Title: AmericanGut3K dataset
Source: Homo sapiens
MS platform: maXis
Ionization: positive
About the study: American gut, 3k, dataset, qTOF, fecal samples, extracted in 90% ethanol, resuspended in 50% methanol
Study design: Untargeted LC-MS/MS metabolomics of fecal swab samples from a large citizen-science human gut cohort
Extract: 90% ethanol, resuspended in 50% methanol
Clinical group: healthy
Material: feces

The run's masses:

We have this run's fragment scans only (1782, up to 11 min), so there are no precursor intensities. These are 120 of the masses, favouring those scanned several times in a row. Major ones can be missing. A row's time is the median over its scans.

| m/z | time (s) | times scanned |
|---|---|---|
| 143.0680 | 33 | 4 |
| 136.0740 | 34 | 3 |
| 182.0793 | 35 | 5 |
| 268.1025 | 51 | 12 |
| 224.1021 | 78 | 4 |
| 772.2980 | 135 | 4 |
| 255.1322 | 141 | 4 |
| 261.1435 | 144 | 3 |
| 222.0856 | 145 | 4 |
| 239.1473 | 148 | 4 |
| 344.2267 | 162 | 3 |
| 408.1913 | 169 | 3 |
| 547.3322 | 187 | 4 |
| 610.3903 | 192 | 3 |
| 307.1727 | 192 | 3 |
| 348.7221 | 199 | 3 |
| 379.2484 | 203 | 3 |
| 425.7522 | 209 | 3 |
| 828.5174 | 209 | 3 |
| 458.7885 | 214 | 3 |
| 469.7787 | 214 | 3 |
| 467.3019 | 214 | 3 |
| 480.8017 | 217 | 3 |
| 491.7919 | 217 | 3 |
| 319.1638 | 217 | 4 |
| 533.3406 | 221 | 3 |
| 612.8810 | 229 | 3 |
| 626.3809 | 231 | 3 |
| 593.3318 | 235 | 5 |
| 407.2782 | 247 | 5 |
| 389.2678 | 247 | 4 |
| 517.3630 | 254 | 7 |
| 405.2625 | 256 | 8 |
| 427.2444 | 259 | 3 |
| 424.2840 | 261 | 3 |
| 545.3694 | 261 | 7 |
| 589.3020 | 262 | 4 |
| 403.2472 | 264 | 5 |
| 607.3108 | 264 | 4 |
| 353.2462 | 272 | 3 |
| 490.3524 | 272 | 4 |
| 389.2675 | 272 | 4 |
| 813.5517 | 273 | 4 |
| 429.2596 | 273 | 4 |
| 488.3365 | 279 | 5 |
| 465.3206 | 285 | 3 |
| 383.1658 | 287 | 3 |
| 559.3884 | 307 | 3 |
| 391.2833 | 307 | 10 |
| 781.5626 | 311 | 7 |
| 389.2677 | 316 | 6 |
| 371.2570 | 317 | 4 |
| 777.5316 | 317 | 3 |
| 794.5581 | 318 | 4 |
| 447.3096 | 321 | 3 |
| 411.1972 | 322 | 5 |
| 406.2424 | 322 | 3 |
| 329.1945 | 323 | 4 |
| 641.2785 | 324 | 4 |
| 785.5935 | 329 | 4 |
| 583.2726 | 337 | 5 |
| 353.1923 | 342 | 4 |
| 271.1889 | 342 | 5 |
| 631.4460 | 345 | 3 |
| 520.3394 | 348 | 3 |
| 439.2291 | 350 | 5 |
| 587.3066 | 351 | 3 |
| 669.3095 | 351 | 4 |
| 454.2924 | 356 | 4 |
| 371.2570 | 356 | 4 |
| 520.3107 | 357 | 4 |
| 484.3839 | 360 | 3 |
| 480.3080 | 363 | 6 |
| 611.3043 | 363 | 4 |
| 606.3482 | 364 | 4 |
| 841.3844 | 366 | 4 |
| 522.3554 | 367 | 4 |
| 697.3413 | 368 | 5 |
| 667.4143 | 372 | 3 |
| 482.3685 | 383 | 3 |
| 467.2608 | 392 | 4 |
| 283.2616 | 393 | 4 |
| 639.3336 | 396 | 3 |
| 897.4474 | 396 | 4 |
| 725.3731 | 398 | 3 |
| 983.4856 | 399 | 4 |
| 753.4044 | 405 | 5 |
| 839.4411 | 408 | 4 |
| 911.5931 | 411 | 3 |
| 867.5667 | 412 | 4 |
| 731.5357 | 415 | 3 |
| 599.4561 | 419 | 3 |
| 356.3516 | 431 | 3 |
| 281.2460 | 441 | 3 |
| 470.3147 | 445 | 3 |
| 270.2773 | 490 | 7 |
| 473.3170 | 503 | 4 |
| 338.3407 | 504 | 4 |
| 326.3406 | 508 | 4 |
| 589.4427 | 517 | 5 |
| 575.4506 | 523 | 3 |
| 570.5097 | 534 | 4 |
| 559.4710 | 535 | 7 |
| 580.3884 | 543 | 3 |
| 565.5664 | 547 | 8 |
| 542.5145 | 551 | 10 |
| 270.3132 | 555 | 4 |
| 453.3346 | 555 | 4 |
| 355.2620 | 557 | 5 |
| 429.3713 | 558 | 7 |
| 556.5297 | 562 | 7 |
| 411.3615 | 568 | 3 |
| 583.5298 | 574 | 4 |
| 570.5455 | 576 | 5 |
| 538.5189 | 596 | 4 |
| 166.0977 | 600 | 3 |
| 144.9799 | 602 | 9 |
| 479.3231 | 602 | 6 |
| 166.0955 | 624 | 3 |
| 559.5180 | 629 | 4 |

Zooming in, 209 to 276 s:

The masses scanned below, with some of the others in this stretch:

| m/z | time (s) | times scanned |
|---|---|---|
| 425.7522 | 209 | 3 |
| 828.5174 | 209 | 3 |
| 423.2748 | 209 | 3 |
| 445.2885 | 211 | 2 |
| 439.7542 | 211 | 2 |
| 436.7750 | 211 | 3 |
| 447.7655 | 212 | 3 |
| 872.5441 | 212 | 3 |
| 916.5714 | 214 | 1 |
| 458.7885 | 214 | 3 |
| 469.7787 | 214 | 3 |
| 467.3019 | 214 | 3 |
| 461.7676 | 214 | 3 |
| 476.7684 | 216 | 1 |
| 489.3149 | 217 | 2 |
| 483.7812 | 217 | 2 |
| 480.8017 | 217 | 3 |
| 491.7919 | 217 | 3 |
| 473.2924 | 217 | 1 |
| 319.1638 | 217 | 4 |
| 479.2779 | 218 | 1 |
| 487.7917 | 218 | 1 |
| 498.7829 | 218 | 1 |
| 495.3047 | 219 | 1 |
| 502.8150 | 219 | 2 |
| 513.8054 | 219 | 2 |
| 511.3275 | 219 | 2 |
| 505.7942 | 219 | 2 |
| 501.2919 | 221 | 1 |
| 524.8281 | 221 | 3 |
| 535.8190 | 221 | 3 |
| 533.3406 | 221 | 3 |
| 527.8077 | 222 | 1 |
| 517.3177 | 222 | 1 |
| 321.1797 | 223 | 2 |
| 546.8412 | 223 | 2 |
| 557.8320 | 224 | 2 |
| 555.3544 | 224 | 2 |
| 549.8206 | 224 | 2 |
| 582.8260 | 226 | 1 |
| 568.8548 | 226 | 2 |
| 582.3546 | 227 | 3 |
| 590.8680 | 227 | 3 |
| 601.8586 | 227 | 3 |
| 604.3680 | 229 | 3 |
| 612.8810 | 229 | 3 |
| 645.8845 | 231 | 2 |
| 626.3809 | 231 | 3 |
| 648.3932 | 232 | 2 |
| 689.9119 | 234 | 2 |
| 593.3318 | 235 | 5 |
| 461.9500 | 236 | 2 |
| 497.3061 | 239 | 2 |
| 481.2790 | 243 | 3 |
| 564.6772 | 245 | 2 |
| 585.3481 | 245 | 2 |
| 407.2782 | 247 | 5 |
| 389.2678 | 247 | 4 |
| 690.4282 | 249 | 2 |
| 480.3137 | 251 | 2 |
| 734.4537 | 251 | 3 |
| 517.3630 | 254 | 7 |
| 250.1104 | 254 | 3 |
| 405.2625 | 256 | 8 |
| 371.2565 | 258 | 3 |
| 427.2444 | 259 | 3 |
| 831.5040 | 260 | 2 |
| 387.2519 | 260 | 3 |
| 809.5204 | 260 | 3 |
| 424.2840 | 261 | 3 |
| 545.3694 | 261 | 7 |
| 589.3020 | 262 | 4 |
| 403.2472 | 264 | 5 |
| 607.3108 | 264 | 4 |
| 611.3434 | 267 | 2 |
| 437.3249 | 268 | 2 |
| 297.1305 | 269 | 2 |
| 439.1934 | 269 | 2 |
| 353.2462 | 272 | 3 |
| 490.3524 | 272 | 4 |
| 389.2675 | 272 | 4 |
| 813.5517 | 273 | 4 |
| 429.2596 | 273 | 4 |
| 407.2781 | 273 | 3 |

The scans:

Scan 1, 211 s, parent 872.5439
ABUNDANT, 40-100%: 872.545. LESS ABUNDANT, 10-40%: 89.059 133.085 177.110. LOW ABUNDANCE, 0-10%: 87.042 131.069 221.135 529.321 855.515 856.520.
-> [M+NH4]+ of C38H78O20; best candidate, uncertain: OCCOCCOCCOCCOCCOCCOCCOCCOCCOCCOCCOCCOCCOCCOCCOCCOCCOCCOCCO. (p = 0.67). Likely class: Organooxygen compounds.
Peaks:
  m/z 872.545 precursor
  m/z 855.515 C38H79O20+
  m/z 221.135 C10H21O5+
  m/z 177.110 C8H17O4+
  m/z 133.085 C6H13O3+
  m/z 131.069 C6H11O3+
  m/z 89.059 C4H9O2+
  m/z 87.042 C4H7O2+
Candidates for C38H78O20 [M+NH4]+, with the chance of each:
  OCCOCCOCCOCCOCCOCCOCCOCCOCCOCCOCCOCCOCCOCCOCCOCCOCCOCCOCCO, p=0.67
  none of these, p=0.33

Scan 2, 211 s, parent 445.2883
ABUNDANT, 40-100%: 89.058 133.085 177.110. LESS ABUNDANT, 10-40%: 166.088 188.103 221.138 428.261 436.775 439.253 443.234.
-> Losses from the precursor: NH3 to 428.261. Small ions: 89.058 C4H9O2+. Formula: undetermined. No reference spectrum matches.

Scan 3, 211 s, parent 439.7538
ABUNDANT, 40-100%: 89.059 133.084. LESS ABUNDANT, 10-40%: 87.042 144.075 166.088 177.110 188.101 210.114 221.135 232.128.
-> Small ions: 89.059 C4H9O2+, 87.042 C4H7O2+. Formula: undetermined. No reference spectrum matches.

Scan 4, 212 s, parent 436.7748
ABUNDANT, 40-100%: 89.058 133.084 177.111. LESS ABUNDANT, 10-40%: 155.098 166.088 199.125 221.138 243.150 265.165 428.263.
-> Small ions: 89.058 C4H9O2+. Formula: undetermined. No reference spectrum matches.

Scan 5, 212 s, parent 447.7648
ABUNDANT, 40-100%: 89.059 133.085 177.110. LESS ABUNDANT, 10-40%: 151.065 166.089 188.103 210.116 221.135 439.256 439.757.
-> Small ions: 89.059 C4H9O2+. Formula: undetermined. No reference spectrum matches.

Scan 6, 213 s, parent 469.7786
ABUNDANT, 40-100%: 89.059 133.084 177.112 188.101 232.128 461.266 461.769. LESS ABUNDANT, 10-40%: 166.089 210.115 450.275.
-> Small ions: 89.059 C4H9O2+. Formula: undetermined. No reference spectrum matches.

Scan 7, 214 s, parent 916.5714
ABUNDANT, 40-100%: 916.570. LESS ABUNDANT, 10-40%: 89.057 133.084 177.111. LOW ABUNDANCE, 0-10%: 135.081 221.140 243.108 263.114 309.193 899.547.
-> [M+NH4]+ of C40H82O21; best candidate, uncertain: OCCOCCOCCOCCOCCOCCOCCOCCOCCOCCOCCOCCOCCOCCOCCOCCOCCOCCOCCOCCO. (p = 0.68).
Peaks:
  m/z 916.570 precursor
  m/z 177.111 C8H17O4+
  m/z 135.081 C9H11O+
  m/z 133.084 C6H13O3+
  m/z 89.057 C4H9O2+
Candidates for C40H82O21 [M+NH4]+, with the chance of each:
  OCCOCCOCCOCCOCCOCCOCCOCCOCCOCCOCCOCCOCCOCCOCCOCCOCCOCCOCCOCCO, p=0.68
  none of these, p=0.32

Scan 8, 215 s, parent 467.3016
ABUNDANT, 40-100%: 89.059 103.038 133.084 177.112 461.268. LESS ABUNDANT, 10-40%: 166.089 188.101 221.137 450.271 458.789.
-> Best ion formula, uncertain: C26H43O7+. A better scan would help confirm this. (p = 0.90).
Peaks:
  m/z 103.038 C4H7O3+

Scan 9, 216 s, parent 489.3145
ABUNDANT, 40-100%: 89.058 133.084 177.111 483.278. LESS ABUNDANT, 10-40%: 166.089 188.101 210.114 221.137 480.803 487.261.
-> Small ions: 89.058 C4H9O2+. Formula: undetermined. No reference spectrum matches.

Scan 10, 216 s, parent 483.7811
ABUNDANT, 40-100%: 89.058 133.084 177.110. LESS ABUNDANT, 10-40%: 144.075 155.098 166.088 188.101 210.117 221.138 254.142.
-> Small ions: 89.058 C4H9O2+. Formula: undetermined. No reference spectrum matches.

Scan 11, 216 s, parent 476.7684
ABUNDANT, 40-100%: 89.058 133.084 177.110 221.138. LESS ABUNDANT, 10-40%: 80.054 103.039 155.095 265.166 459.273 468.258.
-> Small ions: 89.058 C4H9O2+. Formula: undetermined. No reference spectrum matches.

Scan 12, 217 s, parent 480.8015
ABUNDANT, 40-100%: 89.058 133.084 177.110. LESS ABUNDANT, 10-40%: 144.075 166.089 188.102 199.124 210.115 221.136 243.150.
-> Small ions: 89.058 C4H9O2+. Formula: undetermined. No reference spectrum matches.

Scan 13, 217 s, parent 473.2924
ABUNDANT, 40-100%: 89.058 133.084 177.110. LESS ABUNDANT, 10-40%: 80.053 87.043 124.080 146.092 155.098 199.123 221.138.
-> Small ions: 89.058 C4H9O2+, 87.043 C4H7O2+. Formula: undetermined. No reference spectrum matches.

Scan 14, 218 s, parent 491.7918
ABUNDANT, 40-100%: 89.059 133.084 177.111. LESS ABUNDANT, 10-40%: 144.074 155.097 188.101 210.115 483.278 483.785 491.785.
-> Small ions: 89.059 C4H9O2+. Formula: undetermined. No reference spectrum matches.

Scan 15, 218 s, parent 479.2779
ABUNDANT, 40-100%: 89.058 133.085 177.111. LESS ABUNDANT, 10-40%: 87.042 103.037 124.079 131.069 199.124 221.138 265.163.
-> Small ions: 103.037 C4H7O3+, 89.058 C4H9O2+, 87.042 C4H7O2+. Tentative formulas, best first: C23H44O8P+ 0.34. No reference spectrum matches.

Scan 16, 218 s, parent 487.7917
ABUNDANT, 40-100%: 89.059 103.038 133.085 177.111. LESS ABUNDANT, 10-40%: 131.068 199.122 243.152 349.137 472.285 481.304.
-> Small ions: 103.038 C4H7O3+, 89.059 C4H9O2+. Formula: undetermined. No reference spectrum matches.

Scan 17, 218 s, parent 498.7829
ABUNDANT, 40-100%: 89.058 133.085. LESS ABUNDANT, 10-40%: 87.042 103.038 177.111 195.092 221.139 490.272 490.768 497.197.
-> Small ions: 103.038 C4H7O3+, 89.058 C4H9O2+, 87.042 C4H7O2+. Formula: undetermined. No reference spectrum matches.

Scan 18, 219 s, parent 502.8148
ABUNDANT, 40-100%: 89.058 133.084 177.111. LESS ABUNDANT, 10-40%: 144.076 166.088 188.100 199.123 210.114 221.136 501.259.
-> Small ions: 89.058 C4H9O2+. Formula: undetermined. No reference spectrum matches.

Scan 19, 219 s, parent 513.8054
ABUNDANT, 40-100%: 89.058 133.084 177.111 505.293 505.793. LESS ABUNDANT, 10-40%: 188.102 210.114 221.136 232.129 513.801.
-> Small ions: 89.058 C4H9O2+. Formula: undetermined. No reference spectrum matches.

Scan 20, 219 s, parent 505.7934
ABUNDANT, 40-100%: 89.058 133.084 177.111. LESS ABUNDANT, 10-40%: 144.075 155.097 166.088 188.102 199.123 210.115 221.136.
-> Small ions: 89.058 C4H9O2+. Formula: undetermined. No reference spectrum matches.

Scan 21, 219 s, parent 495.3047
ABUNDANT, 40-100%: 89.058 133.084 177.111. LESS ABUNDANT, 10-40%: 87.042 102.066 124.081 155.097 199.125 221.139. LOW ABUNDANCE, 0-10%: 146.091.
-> Small ions: 89.058 C4H9O2+, 87.042 C4H7O2+. Formula: undetermined. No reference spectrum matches.

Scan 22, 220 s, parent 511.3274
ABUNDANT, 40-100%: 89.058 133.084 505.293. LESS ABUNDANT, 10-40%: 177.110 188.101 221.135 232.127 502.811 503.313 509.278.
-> Best ion formula, uncertain: C28H47O8+. A better scan would help confirm this. (p = 0.83).
Peaks:
  m/z 221.135 C10H21O5+

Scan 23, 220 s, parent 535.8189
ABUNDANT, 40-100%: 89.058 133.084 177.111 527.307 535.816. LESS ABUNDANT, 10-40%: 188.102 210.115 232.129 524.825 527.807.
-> Small ions: 89.058 C4H9O2+. Formula: undetermined. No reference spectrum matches.

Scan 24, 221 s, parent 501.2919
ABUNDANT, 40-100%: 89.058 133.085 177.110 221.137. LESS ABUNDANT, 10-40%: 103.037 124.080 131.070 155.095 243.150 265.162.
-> Best ion formula, uncertain: C22H45O12+. A better scan would help confirm this. (p = 0.88).
Peaks:
  m/z 265.162 C12H25O6+
  m/z 221.137 C10H21O5+
  m/z 177.110 C8H17O4+
  m/z 133.085 C6H13O3+
  m/z 131.070 C6H11O3+
  m/z 103.037 C4H7O3+
  m/z 89.058 C4H9O2+

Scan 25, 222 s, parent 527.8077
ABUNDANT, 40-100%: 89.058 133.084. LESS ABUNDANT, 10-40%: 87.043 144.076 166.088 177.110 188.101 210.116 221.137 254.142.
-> Small ions: 89.058 C4H9O2+, 87.043 C4H7O2+. Formula: undetermined. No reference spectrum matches.

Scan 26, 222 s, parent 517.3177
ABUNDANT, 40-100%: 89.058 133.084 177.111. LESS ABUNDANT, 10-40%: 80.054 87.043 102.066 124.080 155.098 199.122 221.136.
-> Small ions: 89.058 C4H9O2+, 87.043 C4H7O2+. Formula: undetermined. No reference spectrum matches.

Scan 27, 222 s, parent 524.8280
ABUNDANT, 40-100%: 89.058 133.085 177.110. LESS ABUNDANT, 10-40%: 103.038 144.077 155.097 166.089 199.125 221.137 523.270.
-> Small ions: 103.038 C4H7O3+, 89.058 C4H9O2+. Formula: undetermined. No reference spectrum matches.

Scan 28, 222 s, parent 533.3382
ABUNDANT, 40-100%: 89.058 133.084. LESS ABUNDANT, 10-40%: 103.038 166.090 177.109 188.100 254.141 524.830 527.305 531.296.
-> Small ions: 103.038 C4H7O3+, 89.058 C4H9O2+. Formula: undetermined. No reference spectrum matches.

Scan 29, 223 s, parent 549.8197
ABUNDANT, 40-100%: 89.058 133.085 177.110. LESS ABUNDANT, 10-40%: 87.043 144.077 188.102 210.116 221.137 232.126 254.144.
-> Small ions: 89.058 C4H9O2+, 87.043 C4H7O2+. Formula: undetermined. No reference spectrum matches.

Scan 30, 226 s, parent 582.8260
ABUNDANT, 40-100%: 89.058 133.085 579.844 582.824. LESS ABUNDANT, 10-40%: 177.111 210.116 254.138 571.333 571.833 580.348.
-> Small ions: 89.058 C4H9O2+. Formula: undetermined. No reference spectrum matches.

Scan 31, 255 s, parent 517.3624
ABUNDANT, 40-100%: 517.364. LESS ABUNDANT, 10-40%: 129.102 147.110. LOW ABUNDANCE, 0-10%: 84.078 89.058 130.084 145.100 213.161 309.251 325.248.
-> Best ion formula, uncertain: C30H49N2O5+. A better scan would help confirm this. (p = 0.77).
Peaks:
  m/z 517.364 precursor
  m/z 309.251 C18H33N2O2+
  m/z 213.161 C16H21+
  m/z 147.110 C6H15N2O2+
  m/z 145.100 C11H13+
  m/z 130.084 C6H12NO2+
  m/z 129.102 C6H13N2O+
  m/z 84.078 C5H10N+

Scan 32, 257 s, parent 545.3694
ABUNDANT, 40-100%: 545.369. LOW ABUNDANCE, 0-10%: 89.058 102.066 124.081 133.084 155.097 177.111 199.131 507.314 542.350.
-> Best ion formula, uncertain: C29H53O9+. A better scan would help confirm this. (p = 0.77).
Peaks:
  m/z 545.369 precursor
  m/z 199.131 C11H19O3+
  m/z 177.111 C8H17O4+
  m/z 133.084 C6H13O3+
  m/z 89.058 C4H9O2+

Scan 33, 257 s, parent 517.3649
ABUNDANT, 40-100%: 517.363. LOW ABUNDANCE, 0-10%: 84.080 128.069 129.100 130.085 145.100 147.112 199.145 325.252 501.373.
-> Best ion formula, uncertain: C30H49N2O5+. A better scan would help confirm this. (p = 0.68).
Peaks:
  m/z 517.363 precursor
  m/z 325.252 C23H33O+
  m/z 199.145 C15H19+
  m/z 147.112 C6H15N2O2+
  m/z 145.100 C11H13+
  m/z 130.085 C6H12NO2+
  m/z 129.100 C6H13N2O+
  m/z 128.069 C6H10NO2+
  m/z 84.080 C5H10N+

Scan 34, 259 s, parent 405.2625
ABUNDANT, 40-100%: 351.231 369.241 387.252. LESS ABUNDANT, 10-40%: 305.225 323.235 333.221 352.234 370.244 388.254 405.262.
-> [M+H]+ of 3a-7,12-diketo-cholanic-acid (C24H36O5); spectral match. CC(CCC(=O)O)C1CCC2C3C(=O)CC4CC(O)CCC4(C)C3CC(=O)C12C. Compound class: Lipids and lipid-like molecules / Steroids and steroid derivatives.
Peaks:
  m/z 405.262 precursor
  m/z 387.252 C24H35O4+
  m/z 369.241 C24H33O3+
  m/z 351.231 C24H31O2+
  m/z 333.221 C24H29O+
  m/z 323.235 C23H31O+
  m/z 305.225 C23H29+

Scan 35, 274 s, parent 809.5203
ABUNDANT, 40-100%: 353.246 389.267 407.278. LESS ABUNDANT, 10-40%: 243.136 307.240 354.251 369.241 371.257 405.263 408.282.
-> This mass peaks at the same time as that of scan 34, and together they fit one molecule, C24H36O5, as [M+H]+ there and [2M+H]+ here. [2M+H]+ of C24H36O5; a weak lead is 3a-7,12-diketo-cholanic-acid, CC(CCC(=O)O)C1CCC2C3C(=O)CC4CC(O)CCC4(C)C3CC(=O)C12C or something close to it. Another ion of the same compound would help confirm this. (p = 0.53).
Peaks:
  m/z 407.278 C24H39O5+
  m/z 405.263 C24H37O5+
  m/z 389.267 C24H37O4+
  m/z 371.257 C24H35O3+
  m/z 369.241 C24H33O3+
  m/z 353.246 C24H33O2+
  m/z 307.240 C23H31+
  m/z 243.136 C16H19O2+

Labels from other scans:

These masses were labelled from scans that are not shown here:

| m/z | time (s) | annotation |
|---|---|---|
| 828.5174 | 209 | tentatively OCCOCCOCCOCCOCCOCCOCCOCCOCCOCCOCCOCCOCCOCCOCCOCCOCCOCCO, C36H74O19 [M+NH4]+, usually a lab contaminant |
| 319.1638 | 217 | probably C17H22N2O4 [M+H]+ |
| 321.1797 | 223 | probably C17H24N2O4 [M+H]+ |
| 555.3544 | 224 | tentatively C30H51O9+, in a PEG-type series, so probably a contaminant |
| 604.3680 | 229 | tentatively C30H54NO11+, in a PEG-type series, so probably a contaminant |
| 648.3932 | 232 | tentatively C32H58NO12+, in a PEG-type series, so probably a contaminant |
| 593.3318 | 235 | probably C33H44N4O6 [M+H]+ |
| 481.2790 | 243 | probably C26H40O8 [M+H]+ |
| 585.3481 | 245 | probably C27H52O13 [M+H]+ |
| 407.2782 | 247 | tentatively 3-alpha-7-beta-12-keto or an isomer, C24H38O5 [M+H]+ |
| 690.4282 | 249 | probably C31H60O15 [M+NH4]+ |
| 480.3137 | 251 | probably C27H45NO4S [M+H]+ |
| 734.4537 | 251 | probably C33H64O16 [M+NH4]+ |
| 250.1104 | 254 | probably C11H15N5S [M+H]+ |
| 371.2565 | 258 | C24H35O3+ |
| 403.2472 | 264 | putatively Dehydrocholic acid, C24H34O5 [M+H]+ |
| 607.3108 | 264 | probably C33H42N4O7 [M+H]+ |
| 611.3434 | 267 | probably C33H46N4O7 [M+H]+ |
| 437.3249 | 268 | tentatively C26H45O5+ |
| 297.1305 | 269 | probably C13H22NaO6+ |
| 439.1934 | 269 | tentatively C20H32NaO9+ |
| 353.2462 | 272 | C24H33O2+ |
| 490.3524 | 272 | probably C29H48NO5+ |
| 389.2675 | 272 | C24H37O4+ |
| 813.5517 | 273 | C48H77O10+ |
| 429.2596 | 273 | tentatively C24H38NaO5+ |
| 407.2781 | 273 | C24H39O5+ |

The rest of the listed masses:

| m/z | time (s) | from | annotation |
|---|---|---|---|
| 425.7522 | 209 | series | probably an ethoxylated polymer, in a series 44.026 Da apart in neutral mass |
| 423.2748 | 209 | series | probably an ethoxylated polymer, in a series 44.026 Da apart in neutral mass |
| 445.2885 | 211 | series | probably an ethoxylated polymer, in a series 44.026 Da apart in neutral mass |
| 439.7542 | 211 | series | probably an ethoxylated polymer, in a series 44.026 Da apart in neutral mass |
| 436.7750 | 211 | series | probably an ethoxylated polymer, in a series 44.026 Da apart in neutral mass |
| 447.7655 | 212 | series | probably an ethoxylated polymer, in a series 44.026 Da apart in neutral mass |
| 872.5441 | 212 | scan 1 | tentatively OCCOCCOCCOCCOCCOCCOCCOCCOCCOCCOCCOCCOCCOCCOCCOCCOCCOCCOCCO, C38H78O20 [M+NH4]+, usually a lab contaminant |
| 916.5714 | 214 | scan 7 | tentatively OCCOCCOCCOCCOCCOCCOCCOCCOCCOCCOCCOCCOCCOCCOCCOCCOCCOCCOCCOCCO, C40H82O21 [M+NH4]+, usually a lab contaminant |
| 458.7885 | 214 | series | probably an ethoxylated polymer, in a series 44.026 Da apart in neutral mass |
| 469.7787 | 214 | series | probably an ethoxylated polymer, in a series 44.026 Da apart in neutral mass |
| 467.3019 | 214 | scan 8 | tentatively C26H43O7+, in a PEG-type series, so probably a contaminant |
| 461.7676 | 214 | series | probably an ethoxylated polymer, in a series 44.026 Da apart in neutral mass |
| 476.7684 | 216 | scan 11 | unknown |
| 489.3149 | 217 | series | probably an ethoxylated polymer, in a series 44.026 Da apart in neutral mass |
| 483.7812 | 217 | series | probably an ethoxylated polymer, in a series 44.026 Da apart in neutral mass |
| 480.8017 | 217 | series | probably an ethoxylated polymer, in a series 44.026 Da apart in neutral mass |
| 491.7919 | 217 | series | probably an ethoxylated polymer, in a series 44.026 Da apart in neutral mass |
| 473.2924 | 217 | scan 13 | unknown |
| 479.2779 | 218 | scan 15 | unknown |
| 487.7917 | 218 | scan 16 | unknown |
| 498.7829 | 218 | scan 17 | unknown |
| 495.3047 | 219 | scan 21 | unknown |
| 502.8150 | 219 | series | probably an ethoxylated polymer, in a series 44.026 Da apart in neutral mass |
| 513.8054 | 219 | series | probably an ethoxylated polymer, in a series 44.026 Da apart in neutral mass |
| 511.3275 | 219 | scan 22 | tentatively C28H47O8+, in a PEG-type series, so probably a contaminant |
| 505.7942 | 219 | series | probably an ethoxylated polymer, in a series 44.026 Da apart in neutral mass |
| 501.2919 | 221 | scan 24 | tentatively C22H45O12+ |
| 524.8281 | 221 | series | probably an ethoxylated polymer, in a series 44.026 Da apart in neutral mass |
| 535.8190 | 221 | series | probably an ethoxylated polymer, in a series 44.026 Da apart in neutral mass |
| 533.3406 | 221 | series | probably an ethoxylated polymer, in a series 44.026 Da apart in neutral mass |
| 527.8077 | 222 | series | probably an ethoxylated polymer, in a series 44.026 Da apart in neutral mass |
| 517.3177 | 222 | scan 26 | unknown |
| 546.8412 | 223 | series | probably an ethoxylated polymer, in a series 44.026 Da apart in neutral mass |
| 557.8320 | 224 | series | probably an ethoxylated polymer, in a series 44.026 Da apart in neutral mass |
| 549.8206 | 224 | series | probably an ethoxylated polymer, in a series 44.026 Da apart in neutral mass |
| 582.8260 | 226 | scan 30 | unknown |
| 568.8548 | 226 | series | probably an ethoxylated polymer, in a series 44.026 Da apart in neutral mass |
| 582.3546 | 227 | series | probably an ethoxylated polymer, in a series 44.026 Da apart in neutral mass |
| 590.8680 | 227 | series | probably an ethoxylated polymer, in a series 44.026 Da apart in neutral mass |
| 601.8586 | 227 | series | probably an ethoxylated polymer, in a series 44.026 Da apart in neutral mass |
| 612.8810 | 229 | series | probably an ethoxylated polymer, in a series 44.026 Da apart in neutral mass |
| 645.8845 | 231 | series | probably an ethoxylated polymer, in a series 44.026 Da apart in neutral mass |
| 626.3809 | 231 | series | probably an ethoxylated polymer, in a series 44.026 Da apart in neutral mass |
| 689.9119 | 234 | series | probably an ethoxylated polymer, in a series 44.026 Da apart in neutral mass |
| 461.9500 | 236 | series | probably an ethoxylated polymer, in a series 44.026 Da apart in neutral mass |
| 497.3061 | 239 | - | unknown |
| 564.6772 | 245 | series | probably an ethoxylated polymer, in a series 44.026 Da apart in neutral mass |
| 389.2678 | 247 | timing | probably [M+H-H2O]+ of the molecule that gives 407.2782 (tentatively 3-alpha-7-beta-12-keto or an isomer) |
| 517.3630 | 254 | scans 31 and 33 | tentatively C30H49N2O5+ |
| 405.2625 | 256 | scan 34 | putatively 3a-7,12-diketo-cholanic-acid, C24H36O5 [M+H]+ |
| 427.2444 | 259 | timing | probably [M+Na]+ of the molecule that gives 405.2625 (putatively 3a-7,12-diketo-cholanic-acid) |
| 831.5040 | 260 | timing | probably [2M+Na]+ of the molecule that gives 405.2625 (putatively 3a-7,12-diketo-cholanic-acid) |
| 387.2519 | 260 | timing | probably [M+H-H2O]+ of the molecule that gives 405.2625 (putatively 3a-7,12-diketo-cholanic-acid) |
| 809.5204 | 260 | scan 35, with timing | probably [2M+H]+ of the molecule that gives 405.2625 (putatively 3a-7,12-diketo-cholanic-acid) |
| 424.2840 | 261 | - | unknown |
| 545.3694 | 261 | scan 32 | tentatively C29H53O9+ |
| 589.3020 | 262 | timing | probably [M+H-H2O]+ of the molecule that gives 607.3108 (C33H42N4O7) |

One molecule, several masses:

- At 247 s, 2 masses probably come from one molecule, tentatively 3-alpha-7-beta-12-keto or an isomer (C24H38O5): 407.2782 [M+H]+ and 389.2678 [M+H-H2O]+.
- At 256 s, 5 masses probably come from one molecule, putatively 3a-7,12-diketo-cholanic-acid (C24H36O5): 405.2625 [M+H]+, 427.2444 [M+Na]+, 387.2519 [M+H-H2O]+, 809.5204 [2M+H]+ and 831.5040 [2M+Na]+.
- At 264 s, 2 masses probably come from one molecule, C33H42N4O7: 607.3108 [M+H]+ and 589.3020 [M+H-H2O]+.